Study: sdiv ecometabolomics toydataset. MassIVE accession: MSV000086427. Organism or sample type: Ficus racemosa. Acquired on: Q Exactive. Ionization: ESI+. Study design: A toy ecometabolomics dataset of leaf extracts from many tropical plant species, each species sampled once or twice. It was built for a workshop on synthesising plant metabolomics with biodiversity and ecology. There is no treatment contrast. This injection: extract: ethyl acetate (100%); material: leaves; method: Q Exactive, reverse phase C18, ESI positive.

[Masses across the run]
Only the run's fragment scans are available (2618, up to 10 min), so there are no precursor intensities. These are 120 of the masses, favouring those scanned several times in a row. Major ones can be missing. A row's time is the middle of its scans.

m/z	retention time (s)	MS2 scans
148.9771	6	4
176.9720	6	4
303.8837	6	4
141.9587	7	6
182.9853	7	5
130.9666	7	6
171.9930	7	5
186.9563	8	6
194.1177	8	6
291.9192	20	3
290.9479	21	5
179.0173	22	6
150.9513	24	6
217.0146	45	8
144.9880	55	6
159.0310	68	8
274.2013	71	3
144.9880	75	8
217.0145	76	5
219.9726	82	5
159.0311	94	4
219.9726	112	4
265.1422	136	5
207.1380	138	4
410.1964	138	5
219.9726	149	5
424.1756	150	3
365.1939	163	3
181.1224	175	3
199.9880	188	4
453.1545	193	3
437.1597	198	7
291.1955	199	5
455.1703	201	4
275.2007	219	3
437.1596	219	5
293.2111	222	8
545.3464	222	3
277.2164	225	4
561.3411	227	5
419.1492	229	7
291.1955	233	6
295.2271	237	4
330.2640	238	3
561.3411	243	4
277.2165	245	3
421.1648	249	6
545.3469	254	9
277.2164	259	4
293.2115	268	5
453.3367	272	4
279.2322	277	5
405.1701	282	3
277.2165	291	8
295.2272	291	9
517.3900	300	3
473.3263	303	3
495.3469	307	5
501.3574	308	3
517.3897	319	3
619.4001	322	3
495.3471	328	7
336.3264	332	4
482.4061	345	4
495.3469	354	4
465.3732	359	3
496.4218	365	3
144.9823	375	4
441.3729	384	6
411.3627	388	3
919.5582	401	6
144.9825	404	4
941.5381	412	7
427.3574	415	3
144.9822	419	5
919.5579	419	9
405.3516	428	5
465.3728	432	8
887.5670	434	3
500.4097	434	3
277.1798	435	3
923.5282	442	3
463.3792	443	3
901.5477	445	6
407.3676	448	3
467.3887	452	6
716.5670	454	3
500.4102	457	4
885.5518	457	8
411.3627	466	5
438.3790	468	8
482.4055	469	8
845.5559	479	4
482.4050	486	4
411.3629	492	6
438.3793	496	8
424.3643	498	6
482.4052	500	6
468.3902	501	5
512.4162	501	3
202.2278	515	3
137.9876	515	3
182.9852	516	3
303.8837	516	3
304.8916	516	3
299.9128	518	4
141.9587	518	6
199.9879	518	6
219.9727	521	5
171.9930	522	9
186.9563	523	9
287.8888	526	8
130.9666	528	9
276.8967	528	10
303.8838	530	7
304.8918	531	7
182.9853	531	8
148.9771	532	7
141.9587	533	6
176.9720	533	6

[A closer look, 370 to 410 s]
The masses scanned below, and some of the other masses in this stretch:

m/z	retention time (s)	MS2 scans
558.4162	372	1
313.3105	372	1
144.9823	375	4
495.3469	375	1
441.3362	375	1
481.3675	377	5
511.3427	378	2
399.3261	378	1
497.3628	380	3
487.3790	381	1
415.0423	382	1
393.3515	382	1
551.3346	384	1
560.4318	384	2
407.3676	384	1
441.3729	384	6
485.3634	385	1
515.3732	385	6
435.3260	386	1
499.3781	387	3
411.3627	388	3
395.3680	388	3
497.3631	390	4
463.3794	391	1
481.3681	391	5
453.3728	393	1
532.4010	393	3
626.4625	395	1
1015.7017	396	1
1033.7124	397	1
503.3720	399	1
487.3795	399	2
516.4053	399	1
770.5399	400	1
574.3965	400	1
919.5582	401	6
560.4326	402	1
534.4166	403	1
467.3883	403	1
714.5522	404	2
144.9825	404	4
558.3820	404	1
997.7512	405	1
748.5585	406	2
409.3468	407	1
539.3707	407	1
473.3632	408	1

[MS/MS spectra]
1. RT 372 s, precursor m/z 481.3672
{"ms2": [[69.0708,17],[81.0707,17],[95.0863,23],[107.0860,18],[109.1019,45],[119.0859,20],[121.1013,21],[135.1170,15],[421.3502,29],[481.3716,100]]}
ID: Ion formula C32H49O3+; adduct and structure open. Confidence 1.00. Class: Prenol lipids.

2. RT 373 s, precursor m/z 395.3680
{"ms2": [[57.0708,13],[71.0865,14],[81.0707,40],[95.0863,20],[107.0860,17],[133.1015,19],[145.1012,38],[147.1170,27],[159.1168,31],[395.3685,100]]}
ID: Ion C29H47+, likely [M+H-2H2O]+ of C29H50O2; structure open. Confidence 0.85. Class: Steroids and steroid derivatives.

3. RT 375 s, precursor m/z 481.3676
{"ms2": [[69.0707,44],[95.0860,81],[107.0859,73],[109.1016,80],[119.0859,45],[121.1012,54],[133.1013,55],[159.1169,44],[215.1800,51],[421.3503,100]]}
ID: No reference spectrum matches. No formula scored well. Low-mass fragments fit 119.0859 C9H11+, 109.1016 C8H13+, 107.0859 C8H11+, 95.0860 C7H11+, 69.0707 C5H9+.

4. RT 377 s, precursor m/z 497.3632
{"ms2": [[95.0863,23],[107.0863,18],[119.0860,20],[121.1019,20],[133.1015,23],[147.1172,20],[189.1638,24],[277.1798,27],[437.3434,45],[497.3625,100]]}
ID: Ion formula C32H49O4+; adduct and structure open. Confidence 1.00. Class: Prenol lipids.

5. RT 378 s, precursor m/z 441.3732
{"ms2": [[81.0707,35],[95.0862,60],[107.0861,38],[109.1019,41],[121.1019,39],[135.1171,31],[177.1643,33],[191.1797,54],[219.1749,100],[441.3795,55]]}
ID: C30H48O2, [M+H]+: 22-Hydoxy-2-hopen-1-one or an isomer (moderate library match). CC(C)(O)C1CCC2(C)C1CCC1(C)C2CCC2C3(C)C(=O)C=CC(C)(C)C3CCC21C

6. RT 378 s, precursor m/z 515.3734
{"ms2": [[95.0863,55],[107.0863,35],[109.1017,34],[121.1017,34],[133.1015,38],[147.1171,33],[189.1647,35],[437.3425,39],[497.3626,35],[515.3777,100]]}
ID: Ion C32H51O5+, likely [M+H]+ of C32H50O5; structure open. Confidence 0.87. Class: Prenol lipids.

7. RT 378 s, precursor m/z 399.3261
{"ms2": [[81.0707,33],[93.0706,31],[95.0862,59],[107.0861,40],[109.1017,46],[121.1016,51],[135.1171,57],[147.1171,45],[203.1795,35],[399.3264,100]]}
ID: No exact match. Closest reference: Obeticholic acid, CCC1C(O)C2C3CCC(C(C)CCC(=O)O)C3(C)CCC2C2(C)CCC(O)CC12 ([M+H-2H2O]+ 385.3101), shifted by +14.0157 (+CH2). That gives C27H43O2+. Suggests one more CH2 (methylated form or homolog).

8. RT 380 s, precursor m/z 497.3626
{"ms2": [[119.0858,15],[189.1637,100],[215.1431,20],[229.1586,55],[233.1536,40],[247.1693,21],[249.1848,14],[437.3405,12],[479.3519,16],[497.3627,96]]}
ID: Ion formula C32H49O4+; adduct and structure open.

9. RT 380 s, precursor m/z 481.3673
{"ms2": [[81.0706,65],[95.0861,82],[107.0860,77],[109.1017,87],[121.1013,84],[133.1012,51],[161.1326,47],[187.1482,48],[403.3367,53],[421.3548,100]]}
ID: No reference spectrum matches. Ranked ion formulas (unconfirmed): C25H54O6P+, score 0.33. Low-mass fragments fit 109.1017 C8H13+, 107.0860 C8H11+, 95.0861 C7H11+, 81.0706 C6H9+.

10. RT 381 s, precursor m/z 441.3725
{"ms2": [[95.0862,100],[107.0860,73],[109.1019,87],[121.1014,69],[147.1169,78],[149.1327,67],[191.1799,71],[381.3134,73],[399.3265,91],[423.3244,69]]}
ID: Ion formula C30H49O2+; adduct and structure open. Confidence 0.98. Class: Prenol lipids. A better scan would help confirm this.

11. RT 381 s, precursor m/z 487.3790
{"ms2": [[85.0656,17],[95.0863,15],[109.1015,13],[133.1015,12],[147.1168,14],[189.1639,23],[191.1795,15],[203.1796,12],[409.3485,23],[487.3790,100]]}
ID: Ion formula C31H51O4+; adduct and structure open. Confidence 1.00.

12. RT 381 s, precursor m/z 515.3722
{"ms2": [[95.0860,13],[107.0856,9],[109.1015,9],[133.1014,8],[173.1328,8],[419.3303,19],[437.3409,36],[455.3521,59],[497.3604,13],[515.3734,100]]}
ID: Ion C32H51O5+, likely [M+H]+ of C32H50O5; structure open.

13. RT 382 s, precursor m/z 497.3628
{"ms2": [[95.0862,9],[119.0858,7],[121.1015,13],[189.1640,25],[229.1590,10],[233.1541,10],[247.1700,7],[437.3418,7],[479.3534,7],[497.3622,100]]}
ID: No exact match. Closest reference: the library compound, COC(=O)C1(C)CCC2(C)CCC3(C)C(=C2C1)CC(=O)C1C2(C)CCC(=O)C(C)(C)C2CCC13C ([M+H]+ 483.3469), shifted by +14.0157 (+CH2). That gives C32H48O4 ([M+H]+). Most simply one more CH2 (methylated form or homolog), position undetermined. The formula is firmer than the structure.

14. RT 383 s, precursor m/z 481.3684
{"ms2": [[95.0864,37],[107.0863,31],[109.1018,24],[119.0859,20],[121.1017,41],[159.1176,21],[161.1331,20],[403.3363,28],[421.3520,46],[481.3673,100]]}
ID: Ion formula C32H49O3+; adduct and structure open. Confidence 1.00. Class: Prenol lipids.

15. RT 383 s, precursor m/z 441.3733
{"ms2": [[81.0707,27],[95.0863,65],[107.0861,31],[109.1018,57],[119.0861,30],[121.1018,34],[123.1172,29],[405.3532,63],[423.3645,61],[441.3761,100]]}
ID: Ion formula C30H49O2+; adduct and structure open. Confidence 1.00. Class: Prenol lipids.

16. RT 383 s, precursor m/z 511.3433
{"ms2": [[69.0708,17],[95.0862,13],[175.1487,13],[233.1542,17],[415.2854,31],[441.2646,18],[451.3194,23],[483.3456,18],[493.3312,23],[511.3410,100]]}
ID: Ion C32H47O5+, likely [M+H]+ of C32H46O5; structure open. A better scan would help confirm this. Confidence 0.73.

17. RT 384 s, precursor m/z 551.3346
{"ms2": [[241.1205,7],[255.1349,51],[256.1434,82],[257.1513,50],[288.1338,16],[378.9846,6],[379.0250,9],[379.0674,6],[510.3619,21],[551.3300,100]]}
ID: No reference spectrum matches. No formula scored well.

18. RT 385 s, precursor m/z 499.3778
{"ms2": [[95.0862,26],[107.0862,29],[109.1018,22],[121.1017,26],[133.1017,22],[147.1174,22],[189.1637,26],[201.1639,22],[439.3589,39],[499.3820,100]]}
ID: Ion formula C32H51O4+; adduct and structure open. Confidence 1.00. Class: Prenol lipids.

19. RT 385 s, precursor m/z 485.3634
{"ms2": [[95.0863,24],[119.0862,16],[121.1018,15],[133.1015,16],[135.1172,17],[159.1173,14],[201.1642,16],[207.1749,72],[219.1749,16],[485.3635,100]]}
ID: Ion formula C31H49O4+; adduct and structure open. Confidence 1.00. Class: Prenol lipids.

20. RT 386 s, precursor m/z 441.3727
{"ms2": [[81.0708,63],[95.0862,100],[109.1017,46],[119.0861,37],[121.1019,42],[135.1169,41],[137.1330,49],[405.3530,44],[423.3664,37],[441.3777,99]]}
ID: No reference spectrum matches. No formula scored well. Losses from the precursor: 2 H2O to 405.3530. Low-mass fragments fit 137.1330 C10H17+, 135.1169 C10H15+, 119.0861 C9H11+, 109.1017 C8H13+, 95.0862 C7H11+.

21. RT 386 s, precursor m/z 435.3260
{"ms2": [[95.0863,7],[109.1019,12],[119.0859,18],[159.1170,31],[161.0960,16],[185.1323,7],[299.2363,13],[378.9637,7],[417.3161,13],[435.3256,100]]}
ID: Ion formula C30H43O2+; adduct and structure open. Confidence 0.98.

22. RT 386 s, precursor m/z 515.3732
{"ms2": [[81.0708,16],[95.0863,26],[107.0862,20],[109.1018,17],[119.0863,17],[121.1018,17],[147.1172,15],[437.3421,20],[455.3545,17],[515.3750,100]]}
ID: Ion formula C32H51O5+; adduct and structure open. Confidence 1.00. Class: Prenol lipids.

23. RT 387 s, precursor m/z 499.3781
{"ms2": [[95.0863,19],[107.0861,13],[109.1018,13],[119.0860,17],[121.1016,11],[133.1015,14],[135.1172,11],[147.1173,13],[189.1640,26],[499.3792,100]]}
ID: Ion formula C32H51O4+; adduct and structure open. Confidence 1.00. Class: Prenol lipids.

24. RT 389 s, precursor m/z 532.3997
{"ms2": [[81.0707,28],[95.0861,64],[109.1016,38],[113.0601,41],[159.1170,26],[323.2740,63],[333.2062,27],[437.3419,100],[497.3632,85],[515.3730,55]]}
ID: Ion C32H54NO5+, likely [M+NH4]+ of C32H50O5; structure open. Confidence 0.97.

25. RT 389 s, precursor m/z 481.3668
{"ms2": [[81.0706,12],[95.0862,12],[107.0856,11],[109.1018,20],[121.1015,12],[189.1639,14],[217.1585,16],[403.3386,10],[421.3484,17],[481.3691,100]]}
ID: Ion formula C32H49O3+; adduct and structure open. Confidence 0.99. Class: Prenol lipids.

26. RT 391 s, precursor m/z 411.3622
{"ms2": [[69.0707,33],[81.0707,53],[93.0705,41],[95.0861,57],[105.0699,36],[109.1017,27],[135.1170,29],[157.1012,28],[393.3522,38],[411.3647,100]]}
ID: Ion formula C29H47O+; adduct and structure open. Confidence 0.99.

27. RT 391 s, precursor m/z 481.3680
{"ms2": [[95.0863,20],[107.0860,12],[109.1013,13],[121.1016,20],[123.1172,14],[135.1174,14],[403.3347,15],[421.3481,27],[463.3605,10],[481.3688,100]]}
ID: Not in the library, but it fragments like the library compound (C=C(C)C1CCC2(COC(C)=O)CCC3(C)C(CCC4C5(C)CCC(=O)C(C)(C)C5CCC43C)C12) offset by -2.0157 = -H2. That gives C32H48O3 ([M+H]+). Likely change: two fewer hydrogens (one more ring or double bond). Treat the relationship as a lead only.

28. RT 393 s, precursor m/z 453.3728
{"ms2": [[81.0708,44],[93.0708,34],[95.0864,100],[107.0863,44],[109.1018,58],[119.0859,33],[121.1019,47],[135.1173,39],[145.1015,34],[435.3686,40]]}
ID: Ion formula C31H49O2+; adduct and structure open. A better scan would help confirm this. Confidence 0.98.

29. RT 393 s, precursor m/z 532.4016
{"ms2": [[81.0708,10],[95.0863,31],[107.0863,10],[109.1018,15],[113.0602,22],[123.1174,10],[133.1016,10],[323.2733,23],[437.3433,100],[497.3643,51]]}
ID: Ion C32H54NO5+, likely [M+NH4]+ of C32H50O5; structure open. Confidence 0.98.

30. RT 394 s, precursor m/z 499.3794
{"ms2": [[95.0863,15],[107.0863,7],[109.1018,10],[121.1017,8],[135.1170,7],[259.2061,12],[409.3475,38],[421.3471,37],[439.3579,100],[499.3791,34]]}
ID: Ion formula C32H51O4+; adduct and structure open. Confidence 0.99. Class: Prenol lipids.

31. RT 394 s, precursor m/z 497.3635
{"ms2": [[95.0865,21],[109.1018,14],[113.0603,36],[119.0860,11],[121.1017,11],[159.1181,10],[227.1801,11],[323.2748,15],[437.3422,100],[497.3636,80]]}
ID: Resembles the [M+H-H2O]+ spectrum of methyl betulonate (C=C(C)C1CCC2(C(=O)OC)CCC3(C)C(CCC4C5(C)CCC(=O)C(C)(C)C5CCC43C)C12, m/z 451.3571); the precursor differs by +CH2O2. That gives C32H49O4+. The link is tentative.

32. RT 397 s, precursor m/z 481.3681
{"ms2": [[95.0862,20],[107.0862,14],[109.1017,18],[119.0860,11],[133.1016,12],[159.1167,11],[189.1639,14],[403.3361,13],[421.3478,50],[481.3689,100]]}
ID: Level 3: related to the [M+H]+ ion of 2a-Acetoxy-3,22-stictandione, CC(=O)OC1CC2(C)C(CCC3(C)C2CCC2C4(C)CCC(C)(C)C(=O)C4CCC23C)C(C)(C)C1=O, with -H2O (-18.0106 Da). Ion formula C32H49O3+. Suggests water lost: an anhydro form, or an in-source dehydration ion of the same compound. Treat the relationship as a lead only.

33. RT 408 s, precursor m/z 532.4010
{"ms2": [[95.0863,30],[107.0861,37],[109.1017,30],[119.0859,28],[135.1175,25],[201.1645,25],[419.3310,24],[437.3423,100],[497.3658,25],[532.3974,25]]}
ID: Ion C32H54NO5+, likely [M+NH4]+ of C32H50O5; structure open. Confidence 0.95. Class: Prenol lipids.

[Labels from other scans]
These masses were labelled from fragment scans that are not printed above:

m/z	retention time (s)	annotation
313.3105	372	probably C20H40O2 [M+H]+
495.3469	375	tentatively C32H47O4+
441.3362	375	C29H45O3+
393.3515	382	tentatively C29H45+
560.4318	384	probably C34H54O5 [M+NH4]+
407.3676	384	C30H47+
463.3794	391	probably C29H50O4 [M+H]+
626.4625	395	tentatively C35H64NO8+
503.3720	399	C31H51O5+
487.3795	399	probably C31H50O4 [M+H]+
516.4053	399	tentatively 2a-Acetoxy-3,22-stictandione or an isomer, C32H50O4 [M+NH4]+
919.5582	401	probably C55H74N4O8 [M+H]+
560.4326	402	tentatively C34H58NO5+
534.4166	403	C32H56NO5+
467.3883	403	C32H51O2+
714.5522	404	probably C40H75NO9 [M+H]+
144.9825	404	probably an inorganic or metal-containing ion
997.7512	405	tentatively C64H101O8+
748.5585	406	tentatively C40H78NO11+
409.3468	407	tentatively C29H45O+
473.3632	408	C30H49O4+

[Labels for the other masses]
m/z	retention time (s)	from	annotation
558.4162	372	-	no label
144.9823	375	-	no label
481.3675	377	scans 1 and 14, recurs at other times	C32H49O3+ (perhaps background, or a peak's tail)
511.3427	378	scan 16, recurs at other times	probably C32H46O5 [M+H]+ (perhaps background, or a peak's tail)
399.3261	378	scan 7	C27H43O2+
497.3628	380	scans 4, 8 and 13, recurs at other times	probably C32H48O4 [M+H]+ (perhaps background, or a peak's tail)
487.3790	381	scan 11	C31H51O4+
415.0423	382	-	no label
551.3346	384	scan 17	no label
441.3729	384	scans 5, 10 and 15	tentatively 22-Hydoxy-2-hopen-1-one or an isomer, C30H48O2 [M+H]+
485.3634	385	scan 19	C31H49O4+
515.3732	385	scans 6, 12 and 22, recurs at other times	probably C32H50O5 [M+H]+ (perhaps background, or a peak's tail)
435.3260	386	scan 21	C30H43O2+
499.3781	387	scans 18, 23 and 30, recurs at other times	C32H51O4+ (perhaps background, or a peak's tail)
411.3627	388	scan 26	C29H47O+
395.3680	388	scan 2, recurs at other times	probably C29H50O2 [M+H-2H2O]+ (perhaps background, or a peak's tail)
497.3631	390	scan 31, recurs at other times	C32H49O4+ (perhaps background, or a peak's tail)
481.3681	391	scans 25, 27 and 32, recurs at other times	probably C32H48O3 [M+H]+ (perhaps background, or a peak's tail)
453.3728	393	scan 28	probably C31H49O2+
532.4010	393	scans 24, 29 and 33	probably C32H50O5 [M+NH4]+
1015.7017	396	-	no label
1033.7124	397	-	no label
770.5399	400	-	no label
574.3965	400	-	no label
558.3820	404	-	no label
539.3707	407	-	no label